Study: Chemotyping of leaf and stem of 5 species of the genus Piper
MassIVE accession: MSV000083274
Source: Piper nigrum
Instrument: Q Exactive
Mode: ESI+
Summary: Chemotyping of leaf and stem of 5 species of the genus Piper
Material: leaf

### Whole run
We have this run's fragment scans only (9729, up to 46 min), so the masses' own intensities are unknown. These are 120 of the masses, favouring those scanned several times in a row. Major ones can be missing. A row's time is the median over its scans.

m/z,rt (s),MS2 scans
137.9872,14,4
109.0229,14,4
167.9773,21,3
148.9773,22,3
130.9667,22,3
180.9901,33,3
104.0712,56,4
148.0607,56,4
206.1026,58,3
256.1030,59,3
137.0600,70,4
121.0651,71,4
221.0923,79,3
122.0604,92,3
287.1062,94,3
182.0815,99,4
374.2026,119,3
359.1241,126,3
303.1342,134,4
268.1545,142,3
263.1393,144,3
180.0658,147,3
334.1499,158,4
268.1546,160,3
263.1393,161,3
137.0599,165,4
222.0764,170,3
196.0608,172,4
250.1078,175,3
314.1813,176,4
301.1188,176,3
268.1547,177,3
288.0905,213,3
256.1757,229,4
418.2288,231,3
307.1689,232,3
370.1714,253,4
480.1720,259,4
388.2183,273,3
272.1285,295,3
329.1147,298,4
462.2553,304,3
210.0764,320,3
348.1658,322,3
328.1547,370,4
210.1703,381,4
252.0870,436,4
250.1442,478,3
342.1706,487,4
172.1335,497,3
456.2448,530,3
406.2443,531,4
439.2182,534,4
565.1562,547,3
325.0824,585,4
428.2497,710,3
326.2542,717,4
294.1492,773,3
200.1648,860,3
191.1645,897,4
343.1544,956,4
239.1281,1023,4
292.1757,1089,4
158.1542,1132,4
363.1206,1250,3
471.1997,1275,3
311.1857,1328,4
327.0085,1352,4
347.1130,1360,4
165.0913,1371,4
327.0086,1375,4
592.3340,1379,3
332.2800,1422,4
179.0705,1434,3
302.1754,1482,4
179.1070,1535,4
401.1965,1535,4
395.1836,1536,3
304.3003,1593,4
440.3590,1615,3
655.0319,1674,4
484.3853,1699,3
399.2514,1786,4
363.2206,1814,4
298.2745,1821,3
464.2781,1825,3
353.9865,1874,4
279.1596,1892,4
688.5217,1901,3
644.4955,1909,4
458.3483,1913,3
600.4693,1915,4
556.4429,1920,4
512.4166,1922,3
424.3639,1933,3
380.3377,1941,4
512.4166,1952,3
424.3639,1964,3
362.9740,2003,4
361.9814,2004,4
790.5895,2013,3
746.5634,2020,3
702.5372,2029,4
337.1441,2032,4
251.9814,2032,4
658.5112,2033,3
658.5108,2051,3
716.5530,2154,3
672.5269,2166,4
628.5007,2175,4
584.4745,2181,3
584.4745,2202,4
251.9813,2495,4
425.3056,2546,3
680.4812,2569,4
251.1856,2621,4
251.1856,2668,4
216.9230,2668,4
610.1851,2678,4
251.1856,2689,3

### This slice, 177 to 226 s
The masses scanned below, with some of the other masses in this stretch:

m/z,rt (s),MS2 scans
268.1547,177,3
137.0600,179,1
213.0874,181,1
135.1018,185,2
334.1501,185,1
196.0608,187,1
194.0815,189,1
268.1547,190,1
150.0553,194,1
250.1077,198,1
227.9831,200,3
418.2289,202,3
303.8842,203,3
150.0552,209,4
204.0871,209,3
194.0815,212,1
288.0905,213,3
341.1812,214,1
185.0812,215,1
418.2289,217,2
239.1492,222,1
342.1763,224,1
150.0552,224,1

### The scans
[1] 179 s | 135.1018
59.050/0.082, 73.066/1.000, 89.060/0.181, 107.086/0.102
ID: The ion is C6H15O3+. May be an in-source fragment.

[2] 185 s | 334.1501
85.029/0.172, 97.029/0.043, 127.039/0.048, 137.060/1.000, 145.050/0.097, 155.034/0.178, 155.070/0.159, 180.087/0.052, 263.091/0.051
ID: C14H20O8, seen as [M+NH4]+. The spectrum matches 2-Hydroxy-4-(2-hydroxyethyl)phenyl-beta-D-glucopyranoside, OCCc1ccc(OC2OC(CO)C(O)C(O)C2O)c(O)c1 (MSI level 2). Stereochemistry is not determined. (Organic oxygen compounds / Organooxygen compounds)

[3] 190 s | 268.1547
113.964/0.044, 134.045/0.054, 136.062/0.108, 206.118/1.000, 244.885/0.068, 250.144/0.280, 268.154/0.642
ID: Tentative composition C14H22NO4+.

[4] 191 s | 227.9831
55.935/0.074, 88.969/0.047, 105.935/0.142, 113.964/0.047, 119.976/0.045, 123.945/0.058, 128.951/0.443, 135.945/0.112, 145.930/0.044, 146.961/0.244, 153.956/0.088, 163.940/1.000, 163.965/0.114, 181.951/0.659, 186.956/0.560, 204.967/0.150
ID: Reads as inorganic or metal-containing ion.

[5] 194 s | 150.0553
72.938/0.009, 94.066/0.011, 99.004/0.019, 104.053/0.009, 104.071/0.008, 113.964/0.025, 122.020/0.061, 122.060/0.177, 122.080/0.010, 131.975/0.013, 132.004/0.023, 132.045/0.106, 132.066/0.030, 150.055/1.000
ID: The ion is C8H8NO2+.
Candidates for C8H7NO2 [M+H]+, with the chance of each: 3H-indole-2,3-diol, OC1=Nc2ccccc2C1O, p=30%; 2-oxo-N-phenylacetamide, O=CC(=O)Nc1ccccc1, p=4%; something else, p=66%

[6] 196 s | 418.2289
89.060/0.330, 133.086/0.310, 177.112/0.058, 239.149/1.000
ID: C16H36NO11+; most likely C16H32O11 as [M+NH4]+. No structure assigned.
Candidates for C16H32O11 [M+NH4]+, with the chance of each: OCCOCCOCCOCCOCCOC1OC(CO)C(O)C(O)C1O (in silico), p=20%; something else, p=80%

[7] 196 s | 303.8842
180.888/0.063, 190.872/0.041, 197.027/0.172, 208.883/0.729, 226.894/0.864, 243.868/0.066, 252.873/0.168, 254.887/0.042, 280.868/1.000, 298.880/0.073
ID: Reads as inorganic or metal-containing ion.

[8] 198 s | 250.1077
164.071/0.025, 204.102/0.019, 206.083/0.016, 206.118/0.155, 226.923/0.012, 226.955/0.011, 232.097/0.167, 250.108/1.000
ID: C13H16NO4+ fits the precursor's mass; [M+H]+ of C13H15NO4. Structure not assigned.

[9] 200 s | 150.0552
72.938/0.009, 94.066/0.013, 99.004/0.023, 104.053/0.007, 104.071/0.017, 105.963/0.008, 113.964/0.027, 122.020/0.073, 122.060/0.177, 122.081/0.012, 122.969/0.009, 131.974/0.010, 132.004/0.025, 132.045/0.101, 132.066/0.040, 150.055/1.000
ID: The ion is C8H8NO2+.
Candidates for C8H7NO2 [M+H]+, with the chance of each: 3H-indole-2,3-diol, OC1=Nc2ccccc2C1O, p=30%; 2-oxo-N-phenylacetamide, O=CC(=O)Nc1ccccc1, p=4%; something else, p=66%

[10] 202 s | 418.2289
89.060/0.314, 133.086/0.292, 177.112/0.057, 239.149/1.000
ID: C16H36NO11+; most likely C16H32O11 as [M+NH4]+. No structure assigned. Class: Organooxygen compounds.
Candidates for C16H32O11 [M+NH4]+, with the chance of each: OCCOCCOCCOCCOCCOC1OC(CO)C(O)C(O)C1O (in silico), p=20%; something else, p=80%

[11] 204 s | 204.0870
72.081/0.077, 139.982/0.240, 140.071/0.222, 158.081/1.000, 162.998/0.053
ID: C8H14NO5+; most likely C8H13NO5 as [M+H]+. No structure assigned. Class: Carboxylic acids and derivatives.
Candidates for C8H13NO5 [M+H]+, with the chance of each: 2-[(2-carboxyacetyl)amino]-3-methylbutanoic acid, CC(C)C(NC(=O)CC(=O)O)C(=O)O, p=50%; something else, p=50%

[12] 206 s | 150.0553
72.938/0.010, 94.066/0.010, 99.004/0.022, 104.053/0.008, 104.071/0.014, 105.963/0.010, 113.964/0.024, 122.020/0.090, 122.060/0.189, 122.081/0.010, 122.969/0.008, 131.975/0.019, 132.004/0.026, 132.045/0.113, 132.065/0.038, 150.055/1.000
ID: The ion is C8H8NO2+.
Candidates for C8H7NO2 [M+H]+, with the chance of each: 3H-indole-2,3-diol, OC1=Nc2ccccc2C1O, p=30%; 2-oxo-N-phenylacetamide, O=CC(=O)Nc1ccccc1, p=4%; something else, p=66%

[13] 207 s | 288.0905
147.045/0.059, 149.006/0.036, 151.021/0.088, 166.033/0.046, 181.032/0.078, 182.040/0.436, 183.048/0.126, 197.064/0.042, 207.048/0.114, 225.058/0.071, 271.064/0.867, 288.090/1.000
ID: The ion is C12H18NO5S+. Class: Phenols.

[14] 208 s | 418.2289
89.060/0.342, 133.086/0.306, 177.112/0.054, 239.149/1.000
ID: C16H36NO11+; most likely C16H32O11 as [M+NH4]+. No structure assigned. Class: Organooxygen compounds.
Candidates for C16H32O11 [M+NH4]+, with the chance of each: OCCOCCOCCOCCOCCOC1OC(CO)C(O)C(O)C1O (in silico), p=20%; something else, p=80%

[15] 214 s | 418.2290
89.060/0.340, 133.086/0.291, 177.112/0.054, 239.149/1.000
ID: C16H36NO11+; most likely C16H32O11 as [M+NH4]+. No structure assigned. Class: Organooxygen compounds.
Candidates for C16H32O11 [M+NH4]+, with the chance of each: OCCOCCOCCOCCOCCOC1OC(CO)C(O)C(O)C1O (in silico), p=20%; something else, p=80%

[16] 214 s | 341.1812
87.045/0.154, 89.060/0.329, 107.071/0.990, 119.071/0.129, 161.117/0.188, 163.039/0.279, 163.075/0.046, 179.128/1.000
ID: Formula C14H28O9 ([M+H]+), rings plus double bonds: 1. No structure assigned.

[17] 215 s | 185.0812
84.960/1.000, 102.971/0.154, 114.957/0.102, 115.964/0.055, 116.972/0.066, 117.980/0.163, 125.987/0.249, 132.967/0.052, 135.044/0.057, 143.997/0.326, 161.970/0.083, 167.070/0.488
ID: Precursor loses H2O to 167.070. Tentative composition C9H13O4+. The call may need more than this one scan. Much of the strong signal is not assigned to this ion.

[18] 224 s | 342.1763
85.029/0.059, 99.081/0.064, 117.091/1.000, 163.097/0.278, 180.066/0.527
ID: The ion is C13H28NO9+.

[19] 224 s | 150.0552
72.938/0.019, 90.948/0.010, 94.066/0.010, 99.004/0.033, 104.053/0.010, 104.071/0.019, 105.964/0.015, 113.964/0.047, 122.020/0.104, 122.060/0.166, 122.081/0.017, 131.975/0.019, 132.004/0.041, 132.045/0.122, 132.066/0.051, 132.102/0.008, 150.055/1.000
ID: Precursor loses H2O to 132.045, CO to 122.060. The ion is C8H8NO2+.

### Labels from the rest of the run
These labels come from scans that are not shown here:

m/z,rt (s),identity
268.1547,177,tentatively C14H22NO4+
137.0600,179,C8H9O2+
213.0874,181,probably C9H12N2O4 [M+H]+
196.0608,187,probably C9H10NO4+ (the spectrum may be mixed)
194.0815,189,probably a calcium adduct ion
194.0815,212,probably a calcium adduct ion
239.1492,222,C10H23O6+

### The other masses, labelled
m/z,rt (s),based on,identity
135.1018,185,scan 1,C6H15O3+
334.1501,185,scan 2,"putatively 2-Hydroxy-4-(2-hydroxyethyl)phenyl-beta-D-glucopyranoside or an isomer, C14H20O8 [M+NH4]+"
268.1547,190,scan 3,tentatively C14H22NO4+
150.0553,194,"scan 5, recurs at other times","C8H8NO2+ (perhaps background, or a peak's tail)"
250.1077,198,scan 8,probably C13H15NO4 [M+H]+
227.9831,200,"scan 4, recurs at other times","probably an inorganic or metal-containing ion (perhaps background, or a peak's tail)"
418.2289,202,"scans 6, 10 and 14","probably C16H32O11 [M+NH4]+, in a PEG-type series, so probably a contaminant"
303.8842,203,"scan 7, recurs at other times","probably an inorganic or metal-containing ion (perhaps background, or a peak's tail)"
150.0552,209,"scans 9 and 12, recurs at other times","C8H8NO2+ (perhaps background, or a peak's tail)"
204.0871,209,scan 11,probably C8H13NO5 [M+H]+
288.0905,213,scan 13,C12H18NO5S+
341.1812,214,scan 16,probably C14H28O9 [M+H]+
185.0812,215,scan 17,tentatively C9H13O4+ (the spectrum may be mixed)
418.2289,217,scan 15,"probably C16H32O11 [M+NH4]+, in a PEG-type series, so probably a contaminant"
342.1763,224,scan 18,C13H28NO9+
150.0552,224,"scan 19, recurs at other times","probably C8H8NO2+ (perhaps background, or a peak's tail)"